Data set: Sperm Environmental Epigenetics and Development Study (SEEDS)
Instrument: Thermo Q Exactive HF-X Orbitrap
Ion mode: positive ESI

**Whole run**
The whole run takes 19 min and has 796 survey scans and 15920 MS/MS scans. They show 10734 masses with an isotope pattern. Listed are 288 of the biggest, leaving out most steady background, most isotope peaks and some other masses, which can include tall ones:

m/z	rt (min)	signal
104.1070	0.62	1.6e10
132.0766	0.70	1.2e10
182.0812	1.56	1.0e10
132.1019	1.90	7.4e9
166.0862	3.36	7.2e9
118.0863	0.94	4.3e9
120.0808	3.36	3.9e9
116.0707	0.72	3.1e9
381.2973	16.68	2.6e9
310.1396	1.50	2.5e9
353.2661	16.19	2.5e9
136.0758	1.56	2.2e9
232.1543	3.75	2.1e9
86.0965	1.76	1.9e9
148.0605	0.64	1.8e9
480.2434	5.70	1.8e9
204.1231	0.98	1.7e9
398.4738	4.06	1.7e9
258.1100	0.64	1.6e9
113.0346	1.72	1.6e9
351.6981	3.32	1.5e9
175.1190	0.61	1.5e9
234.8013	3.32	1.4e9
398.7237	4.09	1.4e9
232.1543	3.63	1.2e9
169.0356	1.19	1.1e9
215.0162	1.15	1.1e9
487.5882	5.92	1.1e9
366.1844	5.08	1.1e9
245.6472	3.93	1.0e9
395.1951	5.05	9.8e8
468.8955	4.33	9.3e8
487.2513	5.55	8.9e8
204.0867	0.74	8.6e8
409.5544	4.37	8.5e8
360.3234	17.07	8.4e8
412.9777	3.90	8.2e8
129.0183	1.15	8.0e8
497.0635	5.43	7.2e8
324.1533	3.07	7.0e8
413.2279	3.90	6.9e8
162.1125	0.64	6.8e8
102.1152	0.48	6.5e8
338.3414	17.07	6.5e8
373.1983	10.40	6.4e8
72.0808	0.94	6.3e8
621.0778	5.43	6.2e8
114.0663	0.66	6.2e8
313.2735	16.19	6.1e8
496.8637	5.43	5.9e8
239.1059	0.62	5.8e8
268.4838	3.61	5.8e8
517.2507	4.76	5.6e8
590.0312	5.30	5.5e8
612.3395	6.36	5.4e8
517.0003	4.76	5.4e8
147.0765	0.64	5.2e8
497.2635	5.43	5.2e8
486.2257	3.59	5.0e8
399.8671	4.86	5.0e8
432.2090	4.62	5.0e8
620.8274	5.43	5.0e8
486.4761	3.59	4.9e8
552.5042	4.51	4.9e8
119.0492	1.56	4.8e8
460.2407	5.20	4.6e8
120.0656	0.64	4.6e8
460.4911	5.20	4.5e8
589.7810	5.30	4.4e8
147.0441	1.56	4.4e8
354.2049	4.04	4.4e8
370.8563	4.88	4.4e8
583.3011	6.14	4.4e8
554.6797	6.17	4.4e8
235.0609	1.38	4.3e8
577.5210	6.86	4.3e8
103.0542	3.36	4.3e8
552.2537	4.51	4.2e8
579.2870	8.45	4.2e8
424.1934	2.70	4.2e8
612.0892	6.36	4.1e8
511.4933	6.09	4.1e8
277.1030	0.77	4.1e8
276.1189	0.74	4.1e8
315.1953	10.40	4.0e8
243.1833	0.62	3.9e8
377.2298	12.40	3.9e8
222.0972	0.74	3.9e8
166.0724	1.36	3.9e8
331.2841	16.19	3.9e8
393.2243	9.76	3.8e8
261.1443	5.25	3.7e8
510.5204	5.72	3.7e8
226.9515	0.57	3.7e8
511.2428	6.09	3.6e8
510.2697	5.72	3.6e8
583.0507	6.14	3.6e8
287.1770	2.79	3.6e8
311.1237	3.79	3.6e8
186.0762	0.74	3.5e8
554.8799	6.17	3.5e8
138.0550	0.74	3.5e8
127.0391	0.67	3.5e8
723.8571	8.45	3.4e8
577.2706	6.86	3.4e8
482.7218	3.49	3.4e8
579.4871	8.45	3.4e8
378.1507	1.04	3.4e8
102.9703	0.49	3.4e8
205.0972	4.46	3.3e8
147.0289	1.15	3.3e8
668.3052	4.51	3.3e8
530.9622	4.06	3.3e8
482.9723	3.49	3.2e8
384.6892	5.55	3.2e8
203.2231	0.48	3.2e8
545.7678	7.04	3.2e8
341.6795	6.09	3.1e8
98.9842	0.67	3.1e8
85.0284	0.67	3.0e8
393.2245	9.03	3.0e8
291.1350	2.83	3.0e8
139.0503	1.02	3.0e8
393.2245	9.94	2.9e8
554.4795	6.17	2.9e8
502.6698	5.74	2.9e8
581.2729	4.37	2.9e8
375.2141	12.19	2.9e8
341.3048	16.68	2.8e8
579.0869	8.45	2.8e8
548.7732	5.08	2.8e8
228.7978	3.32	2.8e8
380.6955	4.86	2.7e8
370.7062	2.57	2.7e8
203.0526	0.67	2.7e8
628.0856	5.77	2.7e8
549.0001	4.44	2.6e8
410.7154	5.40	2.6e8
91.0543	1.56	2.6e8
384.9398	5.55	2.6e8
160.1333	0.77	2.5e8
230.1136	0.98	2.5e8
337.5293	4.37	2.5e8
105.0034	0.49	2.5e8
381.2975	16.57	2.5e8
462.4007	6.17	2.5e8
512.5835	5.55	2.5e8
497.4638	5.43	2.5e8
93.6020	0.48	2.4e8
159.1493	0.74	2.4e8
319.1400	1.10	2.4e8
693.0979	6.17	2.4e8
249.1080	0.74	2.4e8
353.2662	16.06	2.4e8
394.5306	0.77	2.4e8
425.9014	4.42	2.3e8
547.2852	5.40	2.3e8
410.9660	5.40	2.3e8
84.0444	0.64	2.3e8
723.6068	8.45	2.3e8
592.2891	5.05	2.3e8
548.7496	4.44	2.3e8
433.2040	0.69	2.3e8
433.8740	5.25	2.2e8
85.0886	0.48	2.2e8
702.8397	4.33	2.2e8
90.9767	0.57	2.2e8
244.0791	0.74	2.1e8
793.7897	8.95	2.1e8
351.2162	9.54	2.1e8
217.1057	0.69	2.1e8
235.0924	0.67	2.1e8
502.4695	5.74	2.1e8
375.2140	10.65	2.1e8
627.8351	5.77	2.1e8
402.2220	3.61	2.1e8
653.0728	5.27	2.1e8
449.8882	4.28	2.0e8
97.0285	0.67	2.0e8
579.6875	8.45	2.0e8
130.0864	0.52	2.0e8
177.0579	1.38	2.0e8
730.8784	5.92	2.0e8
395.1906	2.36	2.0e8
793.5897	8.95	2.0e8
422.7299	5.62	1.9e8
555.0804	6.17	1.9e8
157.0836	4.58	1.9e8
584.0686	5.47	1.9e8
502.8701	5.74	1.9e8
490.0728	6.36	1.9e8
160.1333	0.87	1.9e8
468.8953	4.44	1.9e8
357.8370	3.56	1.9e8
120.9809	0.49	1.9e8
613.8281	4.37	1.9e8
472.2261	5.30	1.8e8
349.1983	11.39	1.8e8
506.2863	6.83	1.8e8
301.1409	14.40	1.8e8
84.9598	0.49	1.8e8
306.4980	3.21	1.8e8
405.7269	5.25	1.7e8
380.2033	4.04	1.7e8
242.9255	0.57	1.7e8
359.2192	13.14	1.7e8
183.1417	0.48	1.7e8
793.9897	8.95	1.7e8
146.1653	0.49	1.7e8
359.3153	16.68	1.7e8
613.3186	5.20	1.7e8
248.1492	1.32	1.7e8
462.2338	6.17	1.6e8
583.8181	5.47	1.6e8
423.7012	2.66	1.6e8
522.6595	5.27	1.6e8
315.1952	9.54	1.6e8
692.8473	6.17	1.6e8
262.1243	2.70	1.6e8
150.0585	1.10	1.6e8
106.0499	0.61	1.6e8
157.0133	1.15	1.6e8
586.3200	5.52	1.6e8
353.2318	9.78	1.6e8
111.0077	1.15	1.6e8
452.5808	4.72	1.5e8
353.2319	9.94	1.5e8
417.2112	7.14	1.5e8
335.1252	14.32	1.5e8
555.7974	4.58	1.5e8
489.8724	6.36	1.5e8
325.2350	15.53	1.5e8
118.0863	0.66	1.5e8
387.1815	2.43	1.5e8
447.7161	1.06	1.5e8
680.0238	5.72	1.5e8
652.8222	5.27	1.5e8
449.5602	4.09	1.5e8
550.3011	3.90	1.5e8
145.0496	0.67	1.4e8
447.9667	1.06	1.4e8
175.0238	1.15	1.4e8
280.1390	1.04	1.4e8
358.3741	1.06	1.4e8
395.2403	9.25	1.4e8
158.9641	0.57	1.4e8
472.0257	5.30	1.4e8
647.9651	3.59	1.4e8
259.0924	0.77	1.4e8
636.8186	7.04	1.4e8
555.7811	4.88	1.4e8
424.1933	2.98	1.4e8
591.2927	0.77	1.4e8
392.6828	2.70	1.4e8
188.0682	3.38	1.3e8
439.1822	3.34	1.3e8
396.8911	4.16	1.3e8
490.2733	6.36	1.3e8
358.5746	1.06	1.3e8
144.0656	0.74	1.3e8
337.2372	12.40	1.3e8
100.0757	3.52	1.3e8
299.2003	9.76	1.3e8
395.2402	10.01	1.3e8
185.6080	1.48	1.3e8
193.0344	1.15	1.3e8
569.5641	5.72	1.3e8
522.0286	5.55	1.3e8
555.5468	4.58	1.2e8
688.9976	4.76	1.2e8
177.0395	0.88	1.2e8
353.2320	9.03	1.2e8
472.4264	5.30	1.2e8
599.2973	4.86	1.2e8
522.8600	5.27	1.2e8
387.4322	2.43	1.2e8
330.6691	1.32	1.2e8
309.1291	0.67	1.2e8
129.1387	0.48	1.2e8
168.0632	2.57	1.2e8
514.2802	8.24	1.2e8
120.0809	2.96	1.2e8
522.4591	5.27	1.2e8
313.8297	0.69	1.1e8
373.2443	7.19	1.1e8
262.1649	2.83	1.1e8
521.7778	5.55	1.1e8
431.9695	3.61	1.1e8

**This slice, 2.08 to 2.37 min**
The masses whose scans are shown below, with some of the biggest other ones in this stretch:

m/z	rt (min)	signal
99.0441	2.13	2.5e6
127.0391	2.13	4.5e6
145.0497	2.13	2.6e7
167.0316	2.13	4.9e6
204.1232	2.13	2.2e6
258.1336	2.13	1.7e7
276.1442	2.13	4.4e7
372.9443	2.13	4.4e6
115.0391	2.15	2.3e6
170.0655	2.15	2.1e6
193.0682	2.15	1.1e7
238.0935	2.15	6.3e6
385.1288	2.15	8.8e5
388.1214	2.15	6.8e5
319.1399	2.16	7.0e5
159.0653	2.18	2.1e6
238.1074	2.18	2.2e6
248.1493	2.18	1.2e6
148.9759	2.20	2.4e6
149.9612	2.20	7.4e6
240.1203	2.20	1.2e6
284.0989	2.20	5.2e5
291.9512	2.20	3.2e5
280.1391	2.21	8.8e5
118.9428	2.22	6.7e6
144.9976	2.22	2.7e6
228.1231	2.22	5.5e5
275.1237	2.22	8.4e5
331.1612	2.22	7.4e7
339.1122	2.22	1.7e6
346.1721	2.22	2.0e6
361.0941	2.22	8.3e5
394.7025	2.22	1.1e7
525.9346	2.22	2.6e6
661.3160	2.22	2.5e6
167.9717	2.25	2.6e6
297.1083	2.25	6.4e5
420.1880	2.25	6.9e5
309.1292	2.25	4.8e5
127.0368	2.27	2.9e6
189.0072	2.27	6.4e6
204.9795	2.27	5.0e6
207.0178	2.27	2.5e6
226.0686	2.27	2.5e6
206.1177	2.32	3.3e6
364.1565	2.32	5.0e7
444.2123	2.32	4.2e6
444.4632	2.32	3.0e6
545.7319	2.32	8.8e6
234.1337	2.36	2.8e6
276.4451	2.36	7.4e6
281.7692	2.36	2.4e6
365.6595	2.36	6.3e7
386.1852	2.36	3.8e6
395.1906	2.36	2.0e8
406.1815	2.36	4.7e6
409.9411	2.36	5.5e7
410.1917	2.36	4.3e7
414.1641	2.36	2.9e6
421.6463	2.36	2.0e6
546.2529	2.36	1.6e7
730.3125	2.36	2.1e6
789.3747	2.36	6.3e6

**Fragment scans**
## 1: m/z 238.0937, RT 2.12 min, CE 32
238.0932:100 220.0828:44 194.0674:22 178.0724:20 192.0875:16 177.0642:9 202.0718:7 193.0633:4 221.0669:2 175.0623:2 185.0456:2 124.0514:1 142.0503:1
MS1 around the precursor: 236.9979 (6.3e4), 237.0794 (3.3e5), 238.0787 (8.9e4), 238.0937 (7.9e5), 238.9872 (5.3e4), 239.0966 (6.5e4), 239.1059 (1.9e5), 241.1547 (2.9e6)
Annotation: Level 2: Biopterin | C9H11N5O3 | [M+H]+ | CC(O)C(O)c1cnc2[nH]c(N)nc(=O)c2n1. Belongs to Organoheterocyclic compounds / Pteridines and derivatives.
Annotated peaks:
  m/z 238.0932 C9H12N5O3+ precursor
  m/z 220.0828 C9H10N5O2+ (loss of H2O)
  m/z 202.0718 C9H8N5O+ (loss of 2 H2O)
  m/z 194.0674 C7H8N5O2+ (loss of C2H4O)
  m/z 192.0875 C8H10N5O+ (loss of CH2O2)
  m/z 185.0456 C9H5N4O+ (loss of 2 H2O + NH3)
  m/z 178.0724 C7H8N5O+ (loss of C2H4O2)
  m/z 177.0642 C7H7N5O+•
  m/z 175.0623 C8H7N4O+ (loss of CH5NO2)
  m/z 124.0514 C5H6N3O+ (loss of C4H6N2O2)

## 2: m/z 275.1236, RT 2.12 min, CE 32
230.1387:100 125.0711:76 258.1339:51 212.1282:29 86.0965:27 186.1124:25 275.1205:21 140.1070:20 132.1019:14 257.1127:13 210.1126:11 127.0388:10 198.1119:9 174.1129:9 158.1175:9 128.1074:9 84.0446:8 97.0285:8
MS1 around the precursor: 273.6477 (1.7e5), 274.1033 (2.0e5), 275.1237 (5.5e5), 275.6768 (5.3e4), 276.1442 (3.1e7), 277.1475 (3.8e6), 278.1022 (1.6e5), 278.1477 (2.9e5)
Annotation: Composition C11H19N2O6+; not identified further. This scan alone may not settle the call.

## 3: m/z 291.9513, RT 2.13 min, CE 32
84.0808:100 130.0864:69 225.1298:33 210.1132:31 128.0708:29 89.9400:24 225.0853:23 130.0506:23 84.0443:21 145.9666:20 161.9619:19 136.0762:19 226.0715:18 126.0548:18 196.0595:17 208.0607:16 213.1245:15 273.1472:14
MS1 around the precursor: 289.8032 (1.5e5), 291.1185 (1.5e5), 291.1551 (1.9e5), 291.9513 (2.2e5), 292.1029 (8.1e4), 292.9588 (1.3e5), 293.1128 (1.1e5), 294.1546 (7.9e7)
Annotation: Likely inorganic or metal-containing ion. This scan alone may not settle the call. Estimated probability 0.78.

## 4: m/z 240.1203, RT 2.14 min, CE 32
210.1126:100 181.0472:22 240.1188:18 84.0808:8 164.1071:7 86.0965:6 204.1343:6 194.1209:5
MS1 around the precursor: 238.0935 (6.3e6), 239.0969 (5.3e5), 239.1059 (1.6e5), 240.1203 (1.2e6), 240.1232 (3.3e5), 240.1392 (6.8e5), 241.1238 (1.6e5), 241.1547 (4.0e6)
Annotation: Composition C10H19NNaO4+; not identified further. This scan alone may not settle the call.

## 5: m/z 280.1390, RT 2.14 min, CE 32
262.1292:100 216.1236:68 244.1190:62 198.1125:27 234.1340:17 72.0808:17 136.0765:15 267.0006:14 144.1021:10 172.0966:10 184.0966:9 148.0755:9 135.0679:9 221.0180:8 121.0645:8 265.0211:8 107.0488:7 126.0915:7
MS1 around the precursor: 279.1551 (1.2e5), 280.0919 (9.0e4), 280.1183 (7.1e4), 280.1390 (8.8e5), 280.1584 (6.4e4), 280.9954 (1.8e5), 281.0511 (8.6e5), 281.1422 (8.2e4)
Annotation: Tentatively CC(C)C(NC(C=O)C(O)C(O)C(O)CO)C(=O)O or a related isomer (C11H21NO7, [M+H]+). Estimated probability 0.67. Likely class: Carboxylic acids and derivatives.
Annotated peaks:
  m/z 262.1292 C11H20NO6+ (loss of H2O)
  m/z 244.1190 C11H18NO5+ (loss of 2 H2O)
  m/z 234.1340 C10H20NO5+ (loss of CH2O2)
  m/z 216.1236 C10H18NO4+ (loss of CH2O2 + H2O)
  m/z 198.1125 C10H16NO3+
  m/z 184.0966 C9H14NO3+
  m/z 172.0966 C8H14NO3+ (loss of C3H8O4)
  m/z 148.0755 C9H10NO+
  m/z 144.1021 C7H14NO2+ (loss of C4H8O5)
  m/z 136.0765 C8H10NO+
  m/z 126.0915 C7H12NO+ (loss of C4H10O6)
  m/z 121.0645 C8H9O+
  m/z 107.0488 C7H7O+
  m/z 72.0808 C4H10N+
Ranked candidates for C11H21NO7 [M+H]+:
  0.42 CC(C)C(NC(C=O)C(O)C(O)C(O)CO)C(=O)O
  0.07 N-(1-deoxy-fructopyranos-1-yl)-valine betaine, CC(C)C(NCC1(O)OCC(O)C(O)C1O)C(=O)O
  0.05 CC(C)C(N)C(=O)OCC1(O)OC(CO)C(O)C1O
  0.46 something else

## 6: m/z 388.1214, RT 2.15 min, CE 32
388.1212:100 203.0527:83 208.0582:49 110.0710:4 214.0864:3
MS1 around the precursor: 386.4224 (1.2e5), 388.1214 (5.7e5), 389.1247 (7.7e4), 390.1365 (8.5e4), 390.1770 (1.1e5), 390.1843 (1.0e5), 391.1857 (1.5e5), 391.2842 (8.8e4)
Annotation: Likely formula C14H23NO10 ([M+Na]+, ion C14H23NNaO10+). Estimated probability 0.99.
Annotated peaks:
  m/z 388.1212 C14H23NNaO10+ precursor
  m/z 208.0582 C8H11NNaO4+ (loss of C6H12O6)
  m/z 203.0527 C6H12NaO6+ (loss of C8H11NO4)

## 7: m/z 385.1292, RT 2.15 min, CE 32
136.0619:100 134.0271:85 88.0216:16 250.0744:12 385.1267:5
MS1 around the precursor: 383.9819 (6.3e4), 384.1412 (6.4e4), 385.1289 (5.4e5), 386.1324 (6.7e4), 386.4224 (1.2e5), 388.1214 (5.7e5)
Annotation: [M+H]+, C14H20N6O5S, Nc1ncnc2c1ncn2C1OC(CSCCC(N)C(=O)O)C(O)C1O, S-adenosylhomocysteine [level 2]. Class: 5-deoxyribonucleosides.
Annotated peaks:
  m/z 385.1267 C14H21N6O5S+ precursor
  m/z 250.0744 C9H16NO5S+ (*C1OC(CSCCC(N)C(=O)O)C(O)C1O)
  m/z 136.0619 C5H6N5+ protonated adenine
  m/z 134.0271 C4H8NO2S+ (*SCCC(N)C(=O)O)
  m/z 88.0216 C3H6NS+

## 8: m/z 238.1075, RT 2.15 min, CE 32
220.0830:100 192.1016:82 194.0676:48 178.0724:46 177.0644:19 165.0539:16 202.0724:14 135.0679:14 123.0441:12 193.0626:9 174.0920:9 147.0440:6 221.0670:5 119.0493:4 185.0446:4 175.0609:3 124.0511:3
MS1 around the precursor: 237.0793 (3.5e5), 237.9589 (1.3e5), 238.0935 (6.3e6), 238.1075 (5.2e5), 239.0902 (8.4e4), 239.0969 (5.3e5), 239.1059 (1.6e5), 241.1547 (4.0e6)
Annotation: Composition C12H16NO4+; not identified further. The spectrum may be mixed.

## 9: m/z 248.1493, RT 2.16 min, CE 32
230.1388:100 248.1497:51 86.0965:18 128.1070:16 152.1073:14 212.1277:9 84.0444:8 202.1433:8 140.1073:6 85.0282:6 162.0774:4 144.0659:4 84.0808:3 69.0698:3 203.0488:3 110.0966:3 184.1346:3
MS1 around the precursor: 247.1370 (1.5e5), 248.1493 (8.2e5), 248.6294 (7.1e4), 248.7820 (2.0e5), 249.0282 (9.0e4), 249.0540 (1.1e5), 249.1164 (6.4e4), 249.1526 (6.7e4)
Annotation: Likely formula C11H21NO5 ([M+H]+, ion C11H22NO5+). Estimated probability 0.96. Likely class: Organooxygen compounds.
Annotated peaks:
  m/z 248.1497 C11H22NO5+ precursor
  m/z 230.1388 C11H20NO4+ (loss of H2O)
  m/z 212.1277 C11H18NO3+ (loss of 2 H2O)
  m/z 202.1433 C10H20NO3+ (loss of CH2O2)
  m/z 152.1073 C9H14NO+
  m/z 140.1073 C8H14NO+ (loss of C3H8O4)
  m/z 128.1070 C7H14NO+ (loss of C4H8O4)
  m/z 86.0965 C5H12N+ (loss of C6H10O5)
  m/z 85.0282 C4H5O2+ (loss of C7H17NO3)
  m/z 84.0444 C4H6NO+ (loss of C7H16O4)

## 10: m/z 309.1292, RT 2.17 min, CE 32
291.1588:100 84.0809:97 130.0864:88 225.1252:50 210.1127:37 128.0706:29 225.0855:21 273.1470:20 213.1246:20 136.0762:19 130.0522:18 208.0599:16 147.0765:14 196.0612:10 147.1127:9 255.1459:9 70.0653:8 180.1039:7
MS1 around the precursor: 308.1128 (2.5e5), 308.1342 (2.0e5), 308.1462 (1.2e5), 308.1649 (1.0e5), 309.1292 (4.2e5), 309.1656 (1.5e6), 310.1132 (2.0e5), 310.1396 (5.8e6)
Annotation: Likely formula C11H20N2O8 ([M+H]+, ion C11H21N2O8+). Estimated probability 0.78. The spectrum may be mixed.
Annotated peaks:
  m/z 208.0599 C10H10NO4+
  m/z 196.0612 C9H10NO4+
  m/z 147.1127 C6H15N2O2+ (loss of C5H6O6)
  m/z 147.0765 C5H11N2O3+ (loss of C6H10O5)
  m/z 136.0762 C8H10NO+
  m/z 130.0864 C6H12NO2+ (loss of C5H9NO6)
  m/z 130.0522 C8H6N2+•
  m/z 128.0706 C6H10NO2+ (loss of C5H11NO6)
  m/z 84.0809 C5H10N+
  m/z 70.0653 C4H8N+

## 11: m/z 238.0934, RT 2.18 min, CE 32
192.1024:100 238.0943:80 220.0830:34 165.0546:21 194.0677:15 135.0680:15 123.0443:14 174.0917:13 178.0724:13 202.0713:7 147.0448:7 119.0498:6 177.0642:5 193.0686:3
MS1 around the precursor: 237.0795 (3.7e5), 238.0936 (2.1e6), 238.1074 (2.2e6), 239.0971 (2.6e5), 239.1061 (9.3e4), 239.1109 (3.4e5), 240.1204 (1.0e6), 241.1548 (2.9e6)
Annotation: Best ion formula, uncertain: C9H12N5O3+. The spectrum may be mixed.

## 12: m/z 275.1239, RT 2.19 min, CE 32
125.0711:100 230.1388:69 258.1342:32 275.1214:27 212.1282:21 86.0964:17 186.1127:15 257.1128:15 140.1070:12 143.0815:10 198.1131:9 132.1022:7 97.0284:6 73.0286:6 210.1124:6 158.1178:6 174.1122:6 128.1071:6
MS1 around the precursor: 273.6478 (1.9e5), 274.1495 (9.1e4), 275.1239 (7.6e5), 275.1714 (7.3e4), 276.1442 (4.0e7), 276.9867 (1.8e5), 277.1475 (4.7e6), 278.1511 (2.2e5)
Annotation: Likely formula C11H18N2O6 ([M+H]+, ion C11H19N2O6+). This scan alone may not settle the call. Estimated probability 0.76.
Annotated peaks:
  m/z 275.1214 C11H19N2O6+ precursor
  m/z 257.1128 C11H17N2O5+ (loss of H2O)
  m/z 198.1131 C10H16NO3+ (loss of CH3NO3)
  m/z 186.1127 C9H16NO3+ (loss of C2H3NO3)
  m/z 174.1122 C8H16NO3+ (loss of C3H3NO3)
  m/z 158.1178 C8H16NO2+ (loss of C3H3NO4)
  m/z 143.0815 C6H11N2O2+ (loss of C5H8O4)
  m/z 140.1070 C8H14NO+ (loss of C3H5NO5)
  m/z 132.1022 C6H14NO2+ (loss of C5H5NO4)
  m/z 128.1071 C7H14NO+ (loss of C4H5NO5)
  m/z 125.0711 C6H9N2O+ (loss of C5H10O5)
  m/z 97.0284 C5H5O2+ (loss of C6H14N2O4)
  m/z 86.0964 C5H12N+ (loss of C6H7NO6)
  m/z 73.0286 C3H5O2+

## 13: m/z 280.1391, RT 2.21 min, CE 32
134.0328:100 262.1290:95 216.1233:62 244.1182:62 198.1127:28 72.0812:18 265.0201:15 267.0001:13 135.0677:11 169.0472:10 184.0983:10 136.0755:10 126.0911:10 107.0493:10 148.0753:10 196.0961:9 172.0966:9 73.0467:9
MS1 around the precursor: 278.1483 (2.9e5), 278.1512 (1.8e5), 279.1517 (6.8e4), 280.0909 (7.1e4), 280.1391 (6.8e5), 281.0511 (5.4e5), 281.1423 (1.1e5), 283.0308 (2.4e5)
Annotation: Composition C11H22NO7+; not identified further. Estimated probability 1.00. Likely class: Carboxylic acids and derivatives.
Annotated peaks:
  m/z 262.1290 C11H20NO6+ (loss of H2O)
  m/z 244.1182 C11H18NO5+ (loss of 2 H2O)
  m/z 216.1233 C10H18NO4+ (loss of CH2O2 + H2O)
  m/z 198.1127 C10H16NO3+
  m/z 196.0961 C10H14NO3+
  m/z 172.0966 C8H14NO3+ (loss of C3H8O4)
  m/z 148.0753 C9H10NO+
  m/z 136.0755 C8H10NO+
  m/z 135.0677 C8H9NO+•
  m/z 126.0911 C7H12NO+ (loss of C4H10O6)
  m/z 107.0493 C7H7O+
  m/z 72.0812 C4H10N+

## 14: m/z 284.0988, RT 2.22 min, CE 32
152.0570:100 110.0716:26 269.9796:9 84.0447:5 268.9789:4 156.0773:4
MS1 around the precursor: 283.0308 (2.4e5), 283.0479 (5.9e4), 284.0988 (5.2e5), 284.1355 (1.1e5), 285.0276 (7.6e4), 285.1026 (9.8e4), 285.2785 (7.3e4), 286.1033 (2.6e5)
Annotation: Tentatively Guanosine, Nc1nc2c(ncn2C2OC(CO)C(O)C2O)c(=O)[nH]1 or a related isomer (C10H13N5O5, [M+H]+). Estimated probability 0.61. Likely class: Purine nucleosides.
Annotated peaks:
  m/z 152.0570 C5H6N5O+ (loss of C5H8O4)
  m/z 110.0716 C5H8N3+ (loss of C5H6N2O5)
  m/z 84.0447 C4H6NO+

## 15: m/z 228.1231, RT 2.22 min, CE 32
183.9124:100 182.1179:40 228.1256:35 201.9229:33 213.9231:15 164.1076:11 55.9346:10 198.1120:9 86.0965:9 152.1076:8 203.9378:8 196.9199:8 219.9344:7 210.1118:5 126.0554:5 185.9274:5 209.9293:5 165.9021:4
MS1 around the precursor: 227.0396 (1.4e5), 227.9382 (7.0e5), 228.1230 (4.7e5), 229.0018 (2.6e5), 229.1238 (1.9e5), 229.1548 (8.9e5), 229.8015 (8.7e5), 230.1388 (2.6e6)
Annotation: Precursor loses CH2O2 to 182.1179. Low-mass fragments fit 164.1076 C10H14NO+, 152.1076 C9H14NO+, 126.0554 C6H8NO2+, 86.0965 C5H12N+. No formula scored well. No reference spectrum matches. The spectrum may be mixed.

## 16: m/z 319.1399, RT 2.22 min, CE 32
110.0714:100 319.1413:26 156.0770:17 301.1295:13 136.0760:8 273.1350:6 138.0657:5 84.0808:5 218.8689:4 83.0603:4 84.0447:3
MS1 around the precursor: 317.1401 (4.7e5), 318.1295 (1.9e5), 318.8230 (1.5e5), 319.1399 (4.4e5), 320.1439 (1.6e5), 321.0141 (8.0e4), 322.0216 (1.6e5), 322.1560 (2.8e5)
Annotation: Tentatively histidyltyrosine, NC(Cc1cnc[nH]1)C(=O)NC(Cc1ccc(O)cc1)C(=O)O or a related isomer (C15H18N4O4, [M+H]+). Estimated probability 0.52. Likely class: Carboxylic acids and derivatives.
Annotated peaks:
  m/z 319.1413 C15H19N4O4+ precursor
  m/z 301.1295 C15H17N4O3+ (loss of H2O)
  m/z 273.1350 C14H17N4O2+ (loss of CH2O2)
  m/z 156.0770 C6H10N3O2+ (loss of C9H9NO2)
  m/z 138.0657 C6H8N3O+ (loss of C9H11NO3)
  m/z 136.0760 C8H10NO+ (loss of C7H9N3O3)
  m/z 110.0714 C5H8N3+
  m/z 84.0808 C5H10N+
Ranked candidates for C15H18N4O4 [M+H]+:
  0.35 histidyltyrosine, NC(Cc1cnc[nH]1)C(=O)NC(Cc1ccc(O)cc1)C(=O)O
  0.65 something else

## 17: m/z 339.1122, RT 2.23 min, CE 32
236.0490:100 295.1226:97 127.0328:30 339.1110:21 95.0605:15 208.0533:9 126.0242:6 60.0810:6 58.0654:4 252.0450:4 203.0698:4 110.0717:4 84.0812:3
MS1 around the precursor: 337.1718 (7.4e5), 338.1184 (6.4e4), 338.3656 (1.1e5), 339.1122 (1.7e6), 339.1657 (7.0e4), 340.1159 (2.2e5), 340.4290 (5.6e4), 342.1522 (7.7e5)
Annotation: Best ion formula, uncertain: C14H19N4O4S+. Estimated probability 0.85.
Annotated peaks:
  m/z 339.1110 C14H19N4O4S+ precursor
  m/z 295.1226 C13H19N4O2S+ (loss of CO2)
  m/z 236.0490 C10H10N3O2S+ (loss of C4H9NO2)
  m/z 208.0533 C9H10N3OS+ (loss of C5H9NO3)
  m/z 127.0328 C5H7N2S+
  m/z 95.0605 C5H7N2+
  m/z 60.0810 C3H10N+
  m/z 58.0654 C3H8N+

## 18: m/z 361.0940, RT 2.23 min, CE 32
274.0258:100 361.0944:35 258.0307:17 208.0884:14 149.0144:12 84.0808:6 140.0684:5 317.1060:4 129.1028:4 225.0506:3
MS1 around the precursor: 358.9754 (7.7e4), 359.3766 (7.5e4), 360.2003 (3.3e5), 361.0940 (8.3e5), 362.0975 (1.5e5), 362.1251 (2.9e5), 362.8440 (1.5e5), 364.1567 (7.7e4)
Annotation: Best ion formula, uncertain: C14H18N4NaO4S+. This ion alone may not settle the call. Estimated probability 0.83.
Annotated peaks:
  m/z 361.0944 C14H18N4NaO4S+ precursor
  m/z 274.0258 C10H9N3NaO3S+ (loss of C4H9NO)
  m/z 258.0307 C10H9N3NaO2S+ (loss of C4H9NO2)
  m/z 208.0884 C8H15N3NaS+ (loss of C6H3NO4)
  m/z 149.0144 C5H6N2NaS+
  m/z 140.0684 C5H11NNaO2+
  m/z 84.0808 C5H10N+

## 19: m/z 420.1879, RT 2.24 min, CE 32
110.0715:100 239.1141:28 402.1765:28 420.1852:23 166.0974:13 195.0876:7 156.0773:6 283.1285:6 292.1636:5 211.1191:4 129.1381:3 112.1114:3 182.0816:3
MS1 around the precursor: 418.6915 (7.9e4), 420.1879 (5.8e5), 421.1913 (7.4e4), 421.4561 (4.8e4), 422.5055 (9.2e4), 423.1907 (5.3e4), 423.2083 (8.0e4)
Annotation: Tentatively CC(O)C(NC(=O)C(N)Cc1cnc[nH]1)C(=O)NC(Cc1ccc(O)cc1)C(=O)O or a related isomer (C19H25N5O6, [M+H]+). Estimated probability 0.63.
Annotated peaks:
  m/z 420.1852 C19H26N5O6+ precursor
  m/z 402.1765 C19H24N5O5+ (loss of H2O)
  m/z 283.1285 C13H19N2O5+ (loss of C6H7N3O)
  m/z 239.1141 C10H15N4O3+ (loss of C9H11NO3)
  m/z 211.1191 C9H15N4O2+
  m/z 195.0876 C8H11N4O2+
  m/z 166.0974 C8H12N3O+
  m/z 156.0773 C6H10N3O2+
  m/z 110.0715 C5H8N3+

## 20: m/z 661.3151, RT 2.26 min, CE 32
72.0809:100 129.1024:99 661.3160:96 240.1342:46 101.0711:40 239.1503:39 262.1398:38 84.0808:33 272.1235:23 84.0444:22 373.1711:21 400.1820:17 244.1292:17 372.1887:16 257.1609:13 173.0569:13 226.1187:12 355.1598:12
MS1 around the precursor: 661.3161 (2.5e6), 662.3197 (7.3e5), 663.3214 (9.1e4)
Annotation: Likely formula C26H44N8O12 ([M+H]+, ion C26H45N8O12+). Estimated probability 0.98.
Annotated peaks:
  m/z 661.3160 C26H45N8O12+ precursor
  m/z 372.1887 C15H26N5O6+
  m/z 355.1598 C14H27O10+
  m/z 272.1235 C11H18N3O5+
  m/z 262.1398 C10H20N3O5+
  m/z 257.1609 C11H21N4O3+
  m/z 244.1292 C10H18N3O4+
  m/z 240.1342 C11H18N3O3+
  m/z 239.1503 C11H19N4O2+
  m/z 226.1187 C10H16N3O3+
  m/z 173.0569 C7H5N6+
  m/z 129.1024 C6H13N2O+
  m/z 101.0711 C4H9N2O+
  m/z 84.0808 C5H10N+
  m/z 84.0444 C4H6NO+
  m/z 72.0809 C4H10N+
Ranked candidates for C26H44N8O12 [M+H]+:
  0.11 CC(C)C(NC(=O)CNC(=O)C(N)CC(=O)O)C(=O)NC(CCC(N)=O)C(=O)NC(CCCCN)C(=O)NC(CC(=O)O)C(=O)O (in silico)
  0.89 something else

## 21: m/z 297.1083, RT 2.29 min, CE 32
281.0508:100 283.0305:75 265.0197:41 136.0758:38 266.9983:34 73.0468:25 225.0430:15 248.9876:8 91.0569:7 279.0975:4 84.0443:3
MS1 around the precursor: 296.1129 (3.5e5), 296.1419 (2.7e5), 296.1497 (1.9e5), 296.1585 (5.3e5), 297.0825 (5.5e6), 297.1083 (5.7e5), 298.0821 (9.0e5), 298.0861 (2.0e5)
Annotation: Likely siloxane background ion. Estimated probability 0.95. The spectrum may be mixed.

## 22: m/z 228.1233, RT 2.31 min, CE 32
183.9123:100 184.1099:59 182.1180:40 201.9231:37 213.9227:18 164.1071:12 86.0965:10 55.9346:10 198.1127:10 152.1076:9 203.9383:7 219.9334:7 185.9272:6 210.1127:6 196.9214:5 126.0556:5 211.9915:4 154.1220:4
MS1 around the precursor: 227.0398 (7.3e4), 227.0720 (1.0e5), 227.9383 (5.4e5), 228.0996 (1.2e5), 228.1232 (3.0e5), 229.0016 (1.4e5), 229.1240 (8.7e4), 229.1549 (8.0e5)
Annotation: Composition C11H18NO4+; not identified further. This ion alone may not settle the call. The spectrum may be mixed.

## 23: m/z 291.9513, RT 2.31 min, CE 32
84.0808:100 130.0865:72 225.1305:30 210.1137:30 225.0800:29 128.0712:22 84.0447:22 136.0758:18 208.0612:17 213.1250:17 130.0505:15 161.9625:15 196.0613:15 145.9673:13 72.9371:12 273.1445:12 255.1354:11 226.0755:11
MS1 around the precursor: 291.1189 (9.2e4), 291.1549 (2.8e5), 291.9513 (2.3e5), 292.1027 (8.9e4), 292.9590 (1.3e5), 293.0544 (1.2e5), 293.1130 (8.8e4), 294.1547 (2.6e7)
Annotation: Likely inorganic or metal-containing ion. This scan alone may not settle the call. Estimated probability 0.78.

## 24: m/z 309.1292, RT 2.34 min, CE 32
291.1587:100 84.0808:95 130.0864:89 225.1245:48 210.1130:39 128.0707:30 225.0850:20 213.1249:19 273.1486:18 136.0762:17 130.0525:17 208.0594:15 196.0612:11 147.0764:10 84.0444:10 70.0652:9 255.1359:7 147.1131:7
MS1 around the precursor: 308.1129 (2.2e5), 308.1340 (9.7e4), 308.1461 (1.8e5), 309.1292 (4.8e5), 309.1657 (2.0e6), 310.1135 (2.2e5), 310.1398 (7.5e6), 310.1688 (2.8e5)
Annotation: Likely formula C11H20N2O8 ([M+H]+, ion C11H21N2O8+). Estimated probability 0.78. The spectrum may be mixed.
Annotated peaks:
  m/z 196.0612 C9H10NO4+
  m/z 147.1131 C6H15N2O2+ (loss of C5H6O6)
  m/z 147.0764 C5H11N2O3+ (loss of C6H10O5)
  m/z 136.0762 C8H10NO+
  m/z 130.0864 C6H12NO2+ (loss of C5H9NO6)
  m/z 130.0525 C8H6N2+•
  m/z 128.0707 C6H10NO2+ (loss of C5H11NO6)
  m/z 84.0808 C5H10N+
  m/z 84.0444 C4H6NO+
  m/z 70.0652 C4H8N+

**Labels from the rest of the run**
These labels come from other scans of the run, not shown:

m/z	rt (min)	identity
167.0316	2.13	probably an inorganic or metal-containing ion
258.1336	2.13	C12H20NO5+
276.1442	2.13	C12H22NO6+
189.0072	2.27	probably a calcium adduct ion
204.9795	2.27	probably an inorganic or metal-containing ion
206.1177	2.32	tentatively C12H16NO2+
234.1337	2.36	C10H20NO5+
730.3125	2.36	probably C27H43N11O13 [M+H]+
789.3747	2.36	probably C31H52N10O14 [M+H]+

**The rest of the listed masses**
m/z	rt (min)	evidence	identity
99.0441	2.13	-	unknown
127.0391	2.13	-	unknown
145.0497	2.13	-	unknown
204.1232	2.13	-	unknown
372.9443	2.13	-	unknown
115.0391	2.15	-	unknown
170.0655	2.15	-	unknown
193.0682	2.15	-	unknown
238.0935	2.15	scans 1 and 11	putatively Biopterin, C9H11N5O3 [M+H]+
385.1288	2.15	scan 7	putatively S-adenosylhomocysteine, C14H20N6O5S [M+H]+
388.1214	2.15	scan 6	probably C14H23NO10 [M+Na]+
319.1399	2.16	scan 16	tentatively histidyltyrosine or an isomer, C15H18N4O4 [M+H]+
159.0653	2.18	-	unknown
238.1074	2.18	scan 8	probably C12H16NO4+ (the spectrum may be mixed)
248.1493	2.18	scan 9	probably C11H21NO5 [M+H]+
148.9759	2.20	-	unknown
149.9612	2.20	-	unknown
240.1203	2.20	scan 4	probably C10H19NNaO4+
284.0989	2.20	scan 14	tentatively Guanosine or an isomer, C10H13N5O5 [M+H]+
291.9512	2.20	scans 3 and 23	probably an inorganic or metal-containing ion
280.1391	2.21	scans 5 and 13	tentatively CC(C)C(NC(C=O)C(O)C(O)C(O)CO)C(=O)O or an isomer, C11H21NO7 [M+H]+
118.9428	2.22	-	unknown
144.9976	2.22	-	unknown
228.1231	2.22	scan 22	probably C11H18NO4+ (the spectrum may be mixed)
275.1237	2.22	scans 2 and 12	probably C11H18N2O6 [M+H]+
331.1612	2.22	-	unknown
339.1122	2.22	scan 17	tentatively C14H19N4O4S+
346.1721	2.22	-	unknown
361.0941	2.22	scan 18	tentatively C14H18N4NaO4S+
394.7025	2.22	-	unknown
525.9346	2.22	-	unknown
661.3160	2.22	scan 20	probably C26H44N8O12 [M+H]+
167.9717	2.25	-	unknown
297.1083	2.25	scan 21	probably a siloxane background ion
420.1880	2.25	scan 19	tentatively CC(O)C(NC(=O)C(N)Cc1cnc[nH]1)C(=O)NC(Cc1ccc(O)cc1)C(=O)O or an isomer, C19H25N5O6 [M+H]+
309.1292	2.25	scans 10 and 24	probably C11H20N2O8 [M+H]+ (the spectrum may be mixed)
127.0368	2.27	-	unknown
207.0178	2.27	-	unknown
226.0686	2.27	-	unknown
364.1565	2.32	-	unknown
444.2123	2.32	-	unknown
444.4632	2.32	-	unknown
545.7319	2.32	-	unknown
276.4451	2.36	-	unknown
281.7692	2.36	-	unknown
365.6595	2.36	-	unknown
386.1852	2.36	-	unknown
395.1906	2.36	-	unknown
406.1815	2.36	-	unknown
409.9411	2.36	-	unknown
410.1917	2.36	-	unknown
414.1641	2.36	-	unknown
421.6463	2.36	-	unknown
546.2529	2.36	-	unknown